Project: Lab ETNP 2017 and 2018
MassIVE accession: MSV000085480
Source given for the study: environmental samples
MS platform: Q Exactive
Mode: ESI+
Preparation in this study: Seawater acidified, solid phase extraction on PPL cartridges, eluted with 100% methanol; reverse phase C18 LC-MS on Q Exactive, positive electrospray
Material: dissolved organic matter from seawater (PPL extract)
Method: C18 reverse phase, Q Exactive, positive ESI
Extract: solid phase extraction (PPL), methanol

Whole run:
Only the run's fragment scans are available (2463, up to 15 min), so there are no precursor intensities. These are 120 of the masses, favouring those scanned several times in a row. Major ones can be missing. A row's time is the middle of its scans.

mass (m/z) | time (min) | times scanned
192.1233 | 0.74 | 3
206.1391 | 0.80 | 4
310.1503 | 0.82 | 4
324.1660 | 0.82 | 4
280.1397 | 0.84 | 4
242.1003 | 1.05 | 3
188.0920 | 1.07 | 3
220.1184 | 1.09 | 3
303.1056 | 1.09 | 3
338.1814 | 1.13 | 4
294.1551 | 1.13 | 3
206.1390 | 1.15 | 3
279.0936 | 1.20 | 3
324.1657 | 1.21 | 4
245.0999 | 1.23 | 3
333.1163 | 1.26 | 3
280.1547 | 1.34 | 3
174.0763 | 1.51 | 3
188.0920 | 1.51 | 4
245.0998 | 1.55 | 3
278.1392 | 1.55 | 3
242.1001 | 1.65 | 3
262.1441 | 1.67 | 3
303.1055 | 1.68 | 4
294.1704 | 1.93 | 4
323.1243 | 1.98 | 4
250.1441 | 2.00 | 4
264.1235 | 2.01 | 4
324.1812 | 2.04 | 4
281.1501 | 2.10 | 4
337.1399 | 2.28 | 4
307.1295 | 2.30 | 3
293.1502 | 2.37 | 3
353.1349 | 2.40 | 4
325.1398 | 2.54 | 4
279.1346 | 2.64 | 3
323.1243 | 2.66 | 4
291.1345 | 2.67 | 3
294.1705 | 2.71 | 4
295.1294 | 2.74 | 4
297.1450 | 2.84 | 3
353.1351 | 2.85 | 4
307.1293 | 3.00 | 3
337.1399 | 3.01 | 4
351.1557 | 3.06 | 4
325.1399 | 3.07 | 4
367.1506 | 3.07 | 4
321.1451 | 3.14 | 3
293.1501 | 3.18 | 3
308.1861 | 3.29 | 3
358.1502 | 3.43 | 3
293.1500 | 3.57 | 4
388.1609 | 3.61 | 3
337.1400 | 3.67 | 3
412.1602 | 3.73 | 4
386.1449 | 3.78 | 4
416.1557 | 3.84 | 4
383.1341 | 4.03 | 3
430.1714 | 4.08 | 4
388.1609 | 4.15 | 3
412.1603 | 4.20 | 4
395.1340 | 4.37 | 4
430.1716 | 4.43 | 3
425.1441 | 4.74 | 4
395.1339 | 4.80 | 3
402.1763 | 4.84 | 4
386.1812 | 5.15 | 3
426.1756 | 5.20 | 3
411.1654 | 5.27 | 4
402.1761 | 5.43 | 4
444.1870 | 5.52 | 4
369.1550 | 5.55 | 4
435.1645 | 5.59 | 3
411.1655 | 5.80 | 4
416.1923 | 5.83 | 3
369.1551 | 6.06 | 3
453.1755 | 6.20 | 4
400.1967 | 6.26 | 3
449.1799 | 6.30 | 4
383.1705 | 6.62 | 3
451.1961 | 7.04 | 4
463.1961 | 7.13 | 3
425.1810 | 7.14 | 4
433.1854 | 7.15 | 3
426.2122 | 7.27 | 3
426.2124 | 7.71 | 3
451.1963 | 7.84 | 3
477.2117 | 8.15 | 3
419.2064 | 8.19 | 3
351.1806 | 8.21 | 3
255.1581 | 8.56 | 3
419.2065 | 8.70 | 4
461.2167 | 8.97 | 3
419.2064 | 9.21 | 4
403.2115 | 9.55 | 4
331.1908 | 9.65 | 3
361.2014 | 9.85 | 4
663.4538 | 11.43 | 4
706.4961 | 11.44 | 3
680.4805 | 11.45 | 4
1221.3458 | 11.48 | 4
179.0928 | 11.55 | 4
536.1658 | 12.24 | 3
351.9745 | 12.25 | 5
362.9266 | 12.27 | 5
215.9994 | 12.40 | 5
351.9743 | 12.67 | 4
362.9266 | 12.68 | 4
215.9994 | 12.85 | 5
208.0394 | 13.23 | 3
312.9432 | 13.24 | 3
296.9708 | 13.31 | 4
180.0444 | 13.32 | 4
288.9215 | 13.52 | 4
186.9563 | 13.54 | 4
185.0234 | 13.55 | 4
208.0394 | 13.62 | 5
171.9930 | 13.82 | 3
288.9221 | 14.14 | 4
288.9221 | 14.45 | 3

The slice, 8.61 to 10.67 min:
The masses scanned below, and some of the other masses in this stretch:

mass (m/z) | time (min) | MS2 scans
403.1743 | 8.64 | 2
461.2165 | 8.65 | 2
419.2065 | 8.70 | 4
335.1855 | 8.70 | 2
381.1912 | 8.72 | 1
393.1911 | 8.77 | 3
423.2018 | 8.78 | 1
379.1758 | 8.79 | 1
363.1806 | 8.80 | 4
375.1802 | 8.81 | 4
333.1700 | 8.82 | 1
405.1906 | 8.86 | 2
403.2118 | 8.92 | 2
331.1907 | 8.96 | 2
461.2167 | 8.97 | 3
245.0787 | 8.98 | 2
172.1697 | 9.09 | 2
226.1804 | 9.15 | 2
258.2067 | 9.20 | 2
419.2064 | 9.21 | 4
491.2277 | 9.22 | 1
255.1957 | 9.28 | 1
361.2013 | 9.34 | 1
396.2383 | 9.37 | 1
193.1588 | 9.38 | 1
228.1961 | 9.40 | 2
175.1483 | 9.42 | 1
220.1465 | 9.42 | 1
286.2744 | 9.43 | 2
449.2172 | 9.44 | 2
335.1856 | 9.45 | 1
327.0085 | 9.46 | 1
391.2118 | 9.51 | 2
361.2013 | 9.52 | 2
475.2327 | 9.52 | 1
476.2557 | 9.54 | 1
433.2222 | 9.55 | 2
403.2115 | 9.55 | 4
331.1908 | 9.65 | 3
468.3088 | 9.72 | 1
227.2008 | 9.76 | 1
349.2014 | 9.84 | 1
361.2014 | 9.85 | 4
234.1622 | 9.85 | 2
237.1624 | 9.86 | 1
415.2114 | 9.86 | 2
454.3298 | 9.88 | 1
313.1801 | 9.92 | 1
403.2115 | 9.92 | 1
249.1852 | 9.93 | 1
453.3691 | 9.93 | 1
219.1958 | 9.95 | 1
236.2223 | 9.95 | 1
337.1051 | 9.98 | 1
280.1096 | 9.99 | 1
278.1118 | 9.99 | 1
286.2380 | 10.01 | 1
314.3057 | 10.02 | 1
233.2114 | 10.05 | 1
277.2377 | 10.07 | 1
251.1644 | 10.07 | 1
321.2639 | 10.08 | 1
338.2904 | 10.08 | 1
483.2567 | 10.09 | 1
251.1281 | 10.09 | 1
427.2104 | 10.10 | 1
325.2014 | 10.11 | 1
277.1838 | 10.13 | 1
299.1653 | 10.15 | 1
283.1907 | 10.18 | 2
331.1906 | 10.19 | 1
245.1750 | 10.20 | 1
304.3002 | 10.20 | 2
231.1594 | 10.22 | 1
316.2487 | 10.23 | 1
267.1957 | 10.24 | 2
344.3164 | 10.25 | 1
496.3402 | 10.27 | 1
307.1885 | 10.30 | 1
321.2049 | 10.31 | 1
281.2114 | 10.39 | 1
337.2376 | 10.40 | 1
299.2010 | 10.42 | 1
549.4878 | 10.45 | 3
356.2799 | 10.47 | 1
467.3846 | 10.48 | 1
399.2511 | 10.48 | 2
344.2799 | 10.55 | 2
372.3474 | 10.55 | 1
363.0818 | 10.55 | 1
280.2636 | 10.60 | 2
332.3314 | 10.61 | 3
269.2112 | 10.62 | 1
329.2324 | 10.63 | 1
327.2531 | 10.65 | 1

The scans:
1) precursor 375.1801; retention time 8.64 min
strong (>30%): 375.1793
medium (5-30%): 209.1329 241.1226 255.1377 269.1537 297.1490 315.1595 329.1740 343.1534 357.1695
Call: Ion formula C21H27O6+; adduct and structure open.
Peak assignments:
  375.1793 C21H27O6+ (precursor)
  357.1695 C21H25O5+ (loss of H2O)
  315.1595 C19H23O4+ (loss of C2H4O2)
  297.1490 C19H21O3+ (loss of C2H6O3)
  269.1537 C18H21O2+
  255.1377 C17H19O2+
  241.1226 C16H17O2+
  209.1329 C16H17+

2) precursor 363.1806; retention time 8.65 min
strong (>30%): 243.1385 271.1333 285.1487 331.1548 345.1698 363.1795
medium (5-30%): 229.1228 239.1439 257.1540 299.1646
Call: Ion C20H27O6+, likely [M+H]+ of C20H26O6; structure open.
Peak assignments:
  363.1795 C20H27O6+ (precursor)
  345.1698 C20H25O5+ (loss of H2O)
  331.1548 C19H23O5+ (loss of CH4O)
  299.1646 C19H23O3+ (loss of CH2O2 + H2O)
  285.1487 C18H21O3+ (loss of C2H6O3)
  271.1333 C17H19O3+ (loss of C3H8O3)
  257.1540 C17H21O2+
  243.1385 C16H19O2+
  239.1439 C17H19O+
  229.1228 C15H17O2+

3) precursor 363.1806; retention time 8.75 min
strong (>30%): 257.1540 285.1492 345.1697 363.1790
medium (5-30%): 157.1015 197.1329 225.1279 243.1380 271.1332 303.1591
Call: Ion formula C20H27O6+; adduct and structure open.
Peak assignments:
  363.1790 C20H27O6+ (precursor)
  345.1697 C20H25O5+ (loss of H2O)
  303.1591 C18H23O4+ (loss of C2H4O2)
  285.1492 C18H21O3+ (loss of C2H6O3)
  271.1332 C17H19O3+ (loss of C3H8O3)
  257.1540 C17H21O2+
  243.1380 C16H19O2+
  225.1279 C16H17O+
  197.1329 C15H17+
  157.1015 C12H13+

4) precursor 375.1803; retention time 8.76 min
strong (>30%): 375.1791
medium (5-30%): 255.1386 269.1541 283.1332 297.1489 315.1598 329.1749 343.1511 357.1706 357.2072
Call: Ion formula C21H27O6+; adduct and structure open.
Peak assignments:
  375.1791 C21H27O6+ (precursor)
  357.1706 C21H25O5+ (loss of H2O)
  329.1749 C20H25O4+ (loss of CH2O2)
  315.1598 C19H23O4+ (loss of C2H4O2)
  297.1489 C19H21O3+ (loss of C2H6O3)
  283.1332 C18H19O3+ (loss of C3H8O3)
  269.1541 C18H21O2+
  255.1386 C17H19O2+

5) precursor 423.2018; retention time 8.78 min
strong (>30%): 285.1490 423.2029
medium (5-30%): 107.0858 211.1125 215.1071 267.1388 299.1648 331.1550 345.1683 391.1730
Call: Ion C22H31O8+, likely [M+H]+ of C22H30O8; structure open.
Ranked candidates for C22H30O8 [M+H]+:
  Picrasin F, COC1=CC(C)C2CC3OC(=O)CC4(O)C(C)(O)C5OCOC5C(C2(C)C1=O)C34C 6%
  COC1=C(C)C2CC(=O)OC3CC4CC(O)C(OC)(OC)C(=O)C4(C)C(C1=O)C32C 5%
  other 89%
Peak assignments:
  423.2029 C22H31O8+ (precursor)
  331.1550 C19H23O5+ (loss of C3H8O3)
  299.1648 C19H23O3+
  285.1490 C18H21O3+
  215.1071 C14H15O2+
  211.1125 C15H15O+
  107.0858 C8H11+

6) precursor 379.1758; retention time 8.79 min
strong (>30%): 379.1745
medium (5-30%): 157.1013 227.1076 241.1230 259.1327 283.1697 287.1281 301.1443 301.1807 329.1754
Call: Ion C20H27O7+, likely [M+H]+ of C20H26O7; structure open.
Peak assignments:
  379.1745 C20H27O7+ (precursor)
  301.1807 C19H25O3+ (loss of CH2O4)
  301.1443 C18H21O4+ (loss of C2H6O3)
  287.1281 C17H19O4+ (loss of C3H8O3)
  283.1697 C19H23O2+ (loss of CH4O5)
  259.1327 C16H19O3+
  241.1230 C16H17O2+
  227.1076 C15H15O2+
  157.1013 C12H13+

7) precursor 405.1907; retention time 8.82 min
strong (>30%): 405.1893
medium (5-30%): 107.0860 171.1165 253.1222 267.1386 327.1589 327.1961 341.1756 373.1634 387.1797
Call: Ion formula C22H29O7+; adduct and structure open.
Peak assignments:
  405.1893 C22H29O7+ (precursor)
  387.1797 C22H27O6+ (loss of H2O)
  341.1756 C21H25O4+ (loss of CH2O2 + H2O)
  327.1961 C21H27O3+ (loss of CH2O4)
  327.1589 C20H23O4+ (loss of C2H6O3)
  267.1386 C18H19O2+
  253.1222 C17H17O2+
  171.1165 C13H15+
  107.0860 C8H11+

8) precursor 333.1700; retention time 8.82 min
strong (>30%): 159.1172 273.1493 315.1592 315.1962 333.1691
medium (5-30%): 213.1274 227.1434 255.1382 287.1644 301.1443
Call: Ion formula C19H25O5+; adduct and structure open.
Peak assignments:
  333.1691 C19H25O5+ (precursor)
  315.1592 C19H23O4+ (loss of H2O)
  301.1443 C18H21O4+ (loss of CH4O)
  287.1644 C18H23O3+ (loss of CH2O2)
  273.1493 C17H21O3+ (loss of C2H4O2)
  255.1382 C17H19O2+ (loss of C2H6O3)
  227.1434 C16H19O+
  213.1274 C15H17O+
  159.1172 C12H15+

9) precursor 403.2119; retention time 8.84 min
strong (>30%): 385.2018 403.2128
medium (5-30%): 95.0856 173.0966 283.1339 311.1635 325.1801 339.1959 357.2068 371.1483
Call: Ion formula C23H31O6+; adduct and structure open.
Peak assignments:
  403.2128 C23H31O6+ (precursor)
  385.2018 C23H29O5+ (loss of H2O)
  357.2068 C22H29O4+ (loss of CH2O2)
  339.1959 C22H27O3+ (loss of CH2O2 + H2O)
  325.1801 C21H25O3+ (loss of C2H6O3)
  283.1339 C18H19O3+
  173.0966 C12H13O+
  95.0856 C7H11+

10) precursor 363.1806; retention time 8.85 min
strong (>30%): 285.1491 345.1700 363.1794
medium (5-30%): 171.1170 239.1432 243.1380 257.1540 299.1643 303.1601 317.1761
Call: Ion C20H27O6+, likely [M+H]+ of C20H26O6; structure open.
Peak assignments:
  363.1794 C20H27O6+ (precursor)
  345.1700 C20H25O5+ (loss of H2O)
  317.1761 C19H25O4+ (loss of CH2O2)
  303.1601 C18H23O4+ (loss of C2H4O2)
  299.1643 C19H23O3+ (loss of CH2O2 + H2O)
  285.1491 C18H21O3+ (loss of C2H6O3)
  257.1540 C17H21O2+
  243.1380 C16H19O2+
  239.1432 C17H19O+
  171.1170 C13H15+

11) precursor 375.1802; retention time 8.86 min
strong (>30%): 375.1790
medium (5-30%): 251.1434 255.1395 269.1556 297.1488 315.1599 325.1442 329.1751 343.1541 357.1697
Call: Ion formula C21H27O6+; adduct and structure open.
Peak assignments:
  375.1790 C21H27O6+ (precursor)
  357.1697 C21H25O5+ (loss of H2O)
  343.1541 C20H23O5+ (loss of CH4O)
  329.1751 C20H25O4+ (loss of CH2O2)
  325.1442 C20H21O4+
  315.1599 C19H23O4+ (loss of C2H4O2)
  297.1488 C19H21O3+ (loss of C2H6O3)
  251.1434 C18H19O+

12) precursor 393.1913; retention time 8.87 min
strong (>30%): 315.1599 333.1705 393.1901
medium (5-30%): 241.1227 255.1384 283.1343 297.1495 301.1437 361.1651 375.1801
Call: Ion C21H29O7+, likely [M+H]+ of C21H28O7; structure open.
Peak assignments:
  393.1901 C21H29O7+ (precursor)
  375.1801 C21H27O6+ (loss of H2O)
  361.1651 C20H25O6+ (loss of CH4O)
  333.1705 C19H25O5+ (loss of C2H4O2)
  315.1599 C19H23O4+ (loss of C2H6O3)
  301.1437 C18H21O4+ (loss of C3H8O3)
  297.1495 C19H21O3+
  255.1384 C17H19O2+
  241.1227 C16H17O2+

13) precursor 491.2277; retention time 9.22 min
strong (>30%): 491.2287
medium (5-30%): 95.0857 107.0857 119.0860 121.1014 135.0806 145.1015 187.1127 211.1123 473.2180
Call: Ion formula C26H35O9+; adduct and structure open.
Peak assignments:
  491.2287 C26H35O9+ (precursor)
  473.2180 C26H33O8+ (loss of H2O)
  211.1123 C15H15O+
  187.1127 C13H15O+
  145.1015 C11H13+
  135.0806 C9H11O+
  121.1014 C9H13+
  119.0860 C9H11+
  107.0857 C8H11+
  95.0857 C7H11+

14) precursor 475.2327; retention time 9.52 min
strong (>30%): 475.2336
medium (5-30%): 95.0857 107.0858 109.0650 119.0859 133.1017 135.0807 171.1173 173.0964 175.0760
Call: Ion formula C26H35O8+; adduct and structure open.
Ranked candidates for C26H34O8 [M+H]+:
  Terreustoxin E, C=C1CC2C3(C)CCC(=O)C(C)(C)C3C(=O)C(O)C2(C)C2(C(=O)OC)C(=O)C(C)OC(=O)C12C 15%
  Picrasin A, COC1=CC(C)C2CC3OC(=O)CC4C(C)(C(=O)C5COC(=O)C5)CC(O)C(C2(C)C1=O)C34C 14%
  Terretonin D, C=C1CC2C3(C)CCC(=O)C(C)(C)C3C(=O)C(O)C2(C)C2C(=O)OC(C)(C(=O)OC)C(=O)C12C 9%
  other 62%
Peak assignments:
  475.2336 C26H35O8+ (precursor)
  175.0760 C11H11O2+
  173.0964 C12H13O+
  171.1173 C13H15+
  135.0807 C9H11O+
  133.1017 C10H13+
  119.0859 C9H11+
  109.0650 C7H9O+
  107.0858 C8H11+
  95.0857 C7H11+

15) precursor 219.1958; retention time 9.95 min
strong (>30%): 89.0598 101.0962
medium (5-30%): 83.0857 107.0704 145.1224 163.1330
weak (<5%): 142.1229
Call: Likely 1-[2-(2-butoxyethoxy)ethoxy]butane, CCCCOCCOCCOCCCC (C12H26O3, [M+H]+). Class: Organooxygen compounds.
Ranked candidates for C12H26O3 [M+H]+:
  1-[2-(2-butoxyethoxy)ethoxy]butane, CCCCOCCOCCOCCCC 71%
  other 29%
Peak assignments:
  163.1330 C8H19O3+ (loss of C4H8)
  145.1224 C8H17O2+ (loss of C4H10O)
  107.0704 C4H11O3+
  101.0962 C6H13O+
  83.0857 C6H11+

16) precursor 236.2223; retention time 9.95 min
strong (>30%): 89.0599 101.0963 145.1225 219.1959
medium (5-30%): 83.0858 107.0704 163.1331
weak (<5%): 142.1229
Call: Elutes with scan 15, and the two masses fit one molecule, C12H26O3, as [M+H]+ there and [M+NH4]+ here. Likely 1-[2-(2-butoxyethoxy)ethoxy]butane, CCCCOCCOCCOCCCC (C12H26O3, [M+NH4]+). Class: Organooxygen compounds.
Ranked candidates for C12H26O3 [M+NH4]+:
  1-[2-(2-butoxyethoxy)ethoxy]butane, CCCCOCCOCCOCCCC 80%
  other 20%
Peak assignments:
  219.1959 C12H27O3+ (loss of NH3)
  163.1331 C8H19O3+ (loss of C4H11N)
  107.0704 C4H11O3+
  101.0963 C6H13O+
  83.0858 C6H11+

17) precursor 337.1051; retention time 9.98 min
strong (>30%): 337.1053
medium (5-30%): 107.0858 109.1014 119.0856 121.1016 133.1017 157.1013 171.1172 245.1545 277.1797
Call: Tentative composition C18H18NaO5+. A better scan would help confirm this.
Peak assignments:
  337.1053 C18H18NaO5+ (precursor)
  171.1172 C13H15+
  157.1013 C12H13+
  133.1017 C10H13+
  121.1016 C9H13+
  119.0856 C9H11+
  109.1014 C8H13+
  107.0858 C8H11+

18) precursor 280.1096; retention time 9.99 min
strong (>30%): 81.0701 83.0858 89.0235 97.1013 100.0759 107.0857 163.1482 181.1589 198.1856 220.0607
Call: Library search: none. No confident formula. Small ions: 163.1482 C12H19+, 107.0857 C8H11+, 100.0759 C5H10NO+, 97.1013 C7H13+, 83.0858 C6H11+, 81.0701 C6H9+.

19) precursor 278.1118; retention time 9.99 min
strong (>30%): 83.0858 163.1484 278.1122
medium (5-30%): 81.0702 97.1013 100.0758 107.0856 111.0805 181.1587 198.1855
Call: Tentative composition C12H25BrNO+.
Ranked candidates for C12H24BrNO [M+H]+:
  12-bromododecanamide, NC(=O)CCCCCCCCCCCBr 37%
  other 63%
Peak assignments:
  278.1122 C12H25BrNO+ (precursor)
  198.1855 C12H24NO+ (loss of HBr)
  111.0805 C7H11O+
  107.0856 C8H11+
  100.0758 C5H10NO+
  97.1013 C7H13+
  83.0858 C6H11+
  81.0702 C6H9+

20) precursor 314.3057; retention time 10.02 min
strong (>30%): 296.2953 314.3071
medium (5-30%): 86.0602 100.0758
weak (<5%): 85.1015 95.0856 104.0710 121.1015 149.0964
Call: A weak lead: SPB 19:1;O2, C19H39NO2, [M+H]+.
Peak assignments:
  314.3071 C19H40NO2+ (precursor)
  296.2953 C19H38NO+ (loss of H2O)
  100.0758 C5H10NO+
  86.0602 C4H8NO+

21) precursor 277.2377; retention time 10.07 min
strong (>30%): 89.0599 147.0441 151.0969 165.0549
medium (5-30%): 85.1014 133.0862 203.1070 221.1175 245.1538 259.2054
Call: Ion formula C15H33O4+; adduct and structure open. A better scan would help confirm this.

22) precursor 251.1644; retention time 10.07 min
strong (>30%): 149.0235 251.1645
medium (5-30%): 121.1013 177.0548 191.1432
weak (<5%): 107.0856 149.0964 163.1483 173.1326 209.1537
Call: Ion C15H23O3+, likely [M+H]+ of C15H22O3; structure open.

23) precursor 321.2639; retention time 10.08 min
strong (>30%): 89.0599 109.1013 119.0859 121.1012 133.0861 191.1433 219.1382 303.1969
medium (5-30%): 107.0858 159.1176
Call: Ion C17H37O5+, likely [M+H]+ of C17H36O5; structure open. A better scan would help confirm this.
Ranked candidates for C17H36O5 [M+H]+:
  2-[2-[2-(2-nonoxyethoxy)ethoxy]ethoxy]ethanol, CCCCCCCCCOCCOCCOCCOCCO 24%
  other 76%
Peak assignments:
  159.1176 C12H15+
  121.1012 C9H13+
  119.0859 C9H11+
  109.1013 C8H13+
  107.0858 C8H11+

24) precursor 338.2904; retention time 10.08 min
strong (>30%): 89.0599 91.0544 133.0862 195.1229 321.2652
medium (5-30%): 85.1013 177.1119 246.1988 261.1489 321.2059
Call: Appears at about the same time as scan 23, and together they fit one molecule, C17H36O5, as [M+H]+ there and [M+NH4]+ here. [M+NH4]+ of C17H36O5; a weak lead is 2-[2-[2-(2-nonoxyethoxy)ethoxy]ethoxy]ethanol, CCCCCCCCCOCCOCCOCCOCCO or something close to it.
Ranked candidates for C17H36O5 [M+NH4]+:
  2-[2-[2-(2-nonoxyethoxy)ethoxy]ethoxy]ethanol, CCCCCCCCCOCCOCCOCCOCCO 34%
  other 66%
Peak assignments:
  195.1229 C8H19O5+
  91.0544 C7H7+
  85.1013 C6H13+

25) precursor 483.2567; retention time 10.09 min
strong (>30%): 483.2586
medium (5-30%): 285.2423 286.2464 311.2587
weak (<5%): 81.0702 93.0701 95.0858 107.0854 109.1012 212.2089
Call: Tentative composition C23H40NaO9+.
Peak assignments:
  483.2586 C23H40NaO9+ (precursor)
  311.2587 C19H35O3+
  285.2423 C17H33O3+
  109.1012 C8H13+
  107.0854 C8H11+
  95.0858 C7H11+
  93.0701 C7H9+
  81.0702 C6H9+

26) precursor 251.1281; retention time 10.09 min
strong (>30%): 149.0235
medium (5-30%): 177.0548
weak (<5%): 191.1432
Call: Ion C14H19O4+, likely [M+H]+ of C14H18O4; structure open. Class: Benzene and substituted derivatives.
Peak assignments:
  177.0548 C10H9O3+ (loss of C4H10O)
  149.0235 C8H5O3+

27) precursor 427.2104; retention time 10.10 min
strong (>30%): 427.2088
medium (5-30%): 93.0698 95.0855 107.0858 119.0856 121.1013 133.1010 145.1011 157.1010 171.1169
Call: Tentative composition C23H32NaO6+. This ion alone may not settle the call.
Peak assignments:
  427.2088 C23H32NaO6+ (precursor)
  171.1169 C13H15+
  157.1010 C12H13+
  145.1011 C11H13+
  133.1010 C10H13+
  121.1013 C9H13+
  119.0856 C9H11+
  107.0858 C8H11+
  95.0855 C7H11+
  93.0698 C7H9+

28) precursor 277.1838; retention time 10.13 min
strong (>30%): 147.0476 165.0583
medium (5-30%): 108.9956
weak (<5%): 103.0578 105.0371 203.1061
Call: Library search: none. Candidate ion formulas, none certain: C14H29O3S+, score 0.40.

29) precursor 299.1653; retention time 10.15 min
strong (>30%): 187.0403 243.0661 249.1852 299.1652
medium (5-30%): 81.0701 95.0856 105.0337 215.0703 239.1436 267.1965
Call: Tentative composition C19H23O3+.
Peak assignments:
  299.1652 C19H23O3+ (precursor)
  239.1436 C17H19O+ (loss of C2H4O2)
  215.0703 C13H11O3+ (loss of C6H12)
  187.0403 C11H7O3+
  105.0337 C7H5O+
  95.0856 C7H11+
  81.0701 C6H9+

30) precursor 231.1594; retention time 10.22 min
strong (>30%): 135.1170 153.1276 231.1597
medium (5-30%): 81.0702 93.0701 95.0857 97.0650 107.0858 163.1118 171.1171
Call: Ion formula C12H23O4+; adduct and structure open.
Peak assignments:
  231.1597 C12H23O4+ (precursor)
  163.1118 C11H15O+
  153.1276 C10H17O+ (loss of C2H6O3)
  135.1170 C10H15+
  107.0858 C8H11+
  97.0650 C6H9O+
  95.0857 C7H11+
  93.0701 C7H9+
  81.0702 C6H9+

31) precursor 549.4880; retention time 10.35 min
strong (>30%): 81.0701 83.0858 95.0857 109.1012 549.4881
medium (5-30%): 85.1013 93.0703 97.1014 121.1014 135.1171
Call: Ion formula C35H65O4+; adduct and structure open.
Peak assignments:
  549.4881 C35H65O4+ (precursor)
  135.1171 C10H15+
  121.1014 C9H13+
  109.1012 C8H13+
  97.1014 C7H13+
  95.0857 C7H11+
  93.0703 C7H9+
  85.1013 C6H13+
  83.0858 C6H11+
  81.0701 C6H9+

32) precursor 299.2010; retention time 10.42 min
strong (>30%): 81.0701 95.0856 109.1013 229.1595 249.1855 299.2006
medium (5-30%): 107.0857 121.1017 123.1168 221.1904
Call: Ion formula C20H27O2+; adduct and structure open.
Peak assignments:
  299.2006 C20H27O2+ (precursor)
  249.1855 C16H25O2+ (loss of C4H2)
  229.1595 C16H21O+ (loss of C4H6O)
  123.1168 C9H15+
  121.1017 C9H13+
  109.1013 C8H13+
  107.0857 C8H11+
  95.0856 C7H11+
  81.0701 C6H9+

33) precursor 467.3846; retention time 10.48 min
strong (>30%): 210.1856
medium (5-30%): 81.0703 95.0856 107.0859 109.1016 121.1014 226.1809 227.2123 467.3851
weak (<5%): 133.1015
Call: Ion formula C27H51N2O4+; adduct and structure open.
Peak assignments:
  467.3851 C27H51N2O4+ (precursor)
  227.2123 C13H27N2O+
  226.1809 C13H24NO2+
  210.1856 C13H24NO+
  133.1015 C10H13+
  121.1014 C9H13+
  109.1016 C8H13+
  107.0859 C8H11+
  95.0856 C7H11+
  81.0703 C6H9+

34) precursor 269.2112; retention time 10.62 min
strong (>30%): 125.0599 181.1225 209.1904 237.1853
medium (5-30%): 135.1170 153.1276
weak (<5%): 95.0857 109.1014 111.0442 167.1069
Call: Ion formula C16H29O3+; adduct and structure open.
Peak assignments:
  237.1853 C15H25O2+ (loss of CH4O)
  209.1904 C14H25O+ (loss of C2H4O2)
  181.1225 C11H17O2+ (loss of C5H12O)
  153.1276 C10H17O+
  135.1170 C10H15+
  125.0599 C7H9O2+

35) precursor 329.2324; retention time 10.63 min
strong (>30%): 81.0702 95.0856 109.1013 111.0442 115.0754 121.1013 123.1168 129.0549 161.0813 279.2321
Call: Ion formula C18H33O5+; adduct and structure open.
Peak assignments:
  161.0813 C7H13O4+
  129.0549 C6H9O3+
  123.1168 C9H15+
  121.1013 C9H13+
  115.0754 C6H11O2+
  111.0442 C6H7O2+
  109.1013 C8H13+
  95.0856 C7H11+
  81.0702 C6H9+

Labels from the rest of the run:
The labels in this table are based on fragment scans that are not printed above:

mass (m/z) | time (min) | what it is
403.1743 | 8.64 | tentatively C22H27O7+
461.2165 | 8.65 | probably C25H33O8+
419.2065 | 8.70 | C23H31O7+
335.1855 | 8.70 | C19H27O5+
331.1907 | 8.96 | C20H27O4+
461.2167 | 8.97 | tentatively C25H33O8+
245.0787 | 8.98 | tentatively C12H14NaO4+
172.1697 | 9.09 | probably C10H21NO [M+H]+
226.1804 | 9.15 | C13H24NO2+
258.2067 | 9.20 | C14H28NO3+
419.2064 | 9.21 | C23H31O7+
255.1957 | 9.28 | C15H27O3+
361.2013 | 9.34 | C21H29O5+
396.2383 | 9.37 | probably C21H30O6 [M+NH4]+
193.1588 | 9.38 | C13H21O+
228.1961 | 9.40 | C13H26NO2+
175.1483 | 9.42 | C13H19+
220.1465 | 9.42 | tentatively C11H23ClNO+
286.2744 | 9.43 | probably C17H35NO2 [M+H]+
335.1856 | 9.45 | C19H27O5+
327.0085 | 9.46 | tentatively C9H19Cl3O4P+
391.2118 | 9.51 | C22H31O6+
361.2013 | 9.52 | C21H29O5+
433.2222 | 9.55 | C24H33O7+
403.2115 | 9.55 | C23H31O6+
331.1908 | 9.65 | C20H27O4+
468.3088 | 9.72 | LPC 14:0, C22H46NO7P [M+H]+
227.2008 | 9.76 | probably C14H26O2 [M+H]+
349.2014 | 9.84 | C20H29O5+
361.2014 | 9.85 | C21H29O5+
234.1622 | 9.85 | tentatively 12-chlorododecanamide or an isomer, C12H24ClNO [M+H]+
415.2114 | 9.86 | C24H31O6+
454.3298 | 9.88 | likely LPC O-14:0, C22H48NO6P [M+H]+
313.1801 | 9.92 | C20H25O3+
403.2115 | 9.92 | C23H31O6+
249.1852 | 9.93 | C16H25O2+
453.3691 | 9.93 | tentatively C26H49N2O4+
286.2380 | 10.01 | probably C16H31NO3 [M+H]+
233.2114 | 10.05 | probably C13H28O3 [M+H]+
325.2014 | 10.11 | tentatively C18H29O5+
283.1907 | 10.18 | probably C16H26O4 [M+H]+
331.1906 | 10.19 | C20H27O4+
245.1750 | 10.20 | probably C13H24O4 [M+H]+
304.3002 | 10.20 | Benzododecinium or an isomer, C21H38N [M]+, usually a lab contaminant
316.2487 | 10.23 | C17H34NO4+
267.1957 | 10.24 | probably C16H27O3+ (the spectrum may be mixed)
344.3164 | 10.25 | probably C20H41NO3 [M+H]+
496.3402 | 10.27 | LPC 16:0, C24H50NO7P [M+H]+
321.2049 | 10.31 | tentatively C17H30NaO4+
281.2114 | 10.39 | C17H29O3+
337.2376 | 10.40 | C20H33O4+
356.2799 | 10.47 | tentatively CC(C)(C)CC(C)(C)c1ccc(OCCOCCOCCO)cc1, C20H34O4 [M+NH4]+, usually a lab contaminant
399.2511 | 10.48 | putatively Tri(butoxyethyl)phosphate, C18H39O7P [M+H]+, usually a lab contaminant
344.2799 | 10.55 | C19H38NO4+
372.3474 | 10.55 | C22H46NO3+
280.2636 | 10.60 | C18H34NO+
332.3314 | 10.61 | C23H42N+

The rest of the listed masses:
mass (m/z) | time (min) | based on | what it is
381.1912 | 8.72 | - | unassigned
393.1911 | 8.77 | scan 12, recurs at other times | probably C21H28O7 [M+H]+ (perhaps background, or a peak's tail)
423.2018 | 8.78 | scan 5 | probably C22H30O8 [M+H]+
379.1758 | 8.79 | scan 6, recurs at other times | probably C20H26O7 [M+H]+ (perhaps background, or a peak's tail)
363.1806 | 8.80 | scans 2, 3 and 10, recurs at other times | probably C20H26O6 [M+H]+ (perhaps background, or a peak's tail)
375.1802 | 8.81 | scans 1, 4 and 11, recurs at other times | C21H27O6+ (perhaps background, or a peak's tail)
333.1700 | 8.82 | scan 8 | C19H25O5+
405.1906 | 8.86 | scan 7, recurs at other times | C22H29O7+ (perhaps background, or a peak's tail)
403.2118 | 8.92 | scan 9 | C23H31O6+
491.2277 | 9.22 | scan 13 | C26H35O9+
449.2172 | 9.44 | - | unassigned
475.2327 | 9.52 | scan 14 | C26H35O8+
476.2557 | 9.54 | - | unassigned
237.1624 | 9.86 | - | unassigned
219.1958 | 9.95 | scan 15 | likely 1-[2-(2-butoxyethoxy)ethoxy]butane, C12H26O3 [M+H]+, usually a lab contaminant
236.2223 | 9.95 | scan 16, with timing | probably [M+NH4]+ of the molecule that gives 219.1958 (likely 1-[2-(2-butoxyethoxy)ethoxy]butane), usually a lab contaminant
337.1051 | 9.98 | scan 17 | tentatively C18H18NaO5+
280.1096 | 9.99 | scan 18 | unassigned
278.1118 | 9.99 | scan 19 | tentatively C12H25BrNO+
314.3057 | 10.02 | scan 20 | tentatively SPB 19:1;O2, C19H39NO2 [M+H]+
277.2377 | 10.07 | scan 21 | probably C15H33O4+
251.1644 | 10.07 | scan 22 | probably C15H22O3 [M+H]+
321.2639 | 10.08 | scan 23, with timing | probably [M+H]+ of the molecule that gives 338.2904 (C17H36O5), usually a lab contaminant
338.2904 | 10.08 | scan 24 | tentatively 2-[2-[2-(2-nonoxyethoxy)ethoxy]ethoxy]ethanol or an isomer, C17H36O5 [M+NH4]+, usually a lab contaminant
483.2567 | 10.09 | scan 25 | tentatively C23H40NaO9+
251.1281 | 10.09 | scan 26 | probably C14H18O4 [M+H]+
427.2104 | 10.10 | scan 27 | tentatively C23H32NaO6+
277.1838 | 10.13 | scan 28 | unassigned
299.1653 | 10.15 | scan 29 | tentatively C19H23O3+
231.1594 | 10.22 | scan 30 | C12H23O4+
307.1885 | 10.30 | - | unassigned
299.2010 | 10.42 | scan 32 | C20H27O2+
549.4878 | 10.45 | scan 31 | C35H65O4+
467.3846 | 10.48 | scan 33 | C27H51N2O4+
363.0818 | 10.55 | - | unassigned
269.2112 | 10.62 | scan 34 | C16H29O3+
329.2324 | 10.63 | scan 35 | C18H33O5+
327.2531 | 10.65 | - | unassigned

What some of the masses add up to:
- At 9.95 min, 2 masses probably come from one molecule, likely 1-[2-(2-butoxyethoxy)ethoxy]butane (C12H26O3), usually a lab contaminant: 219.1958 [M+H]+ and 236.2223 [M+NH4]+.
- At 10.08 min, 2 masses probably come from one molecule, tentatively 2-[2-[2-(2-nonoxyethoxy)ethoxy]ethoxy]ethanol or an isomer (C17H36O5), usually a lab contaminant: 338.2904 [M+NH4]+ and 321.2639 [M+H]+.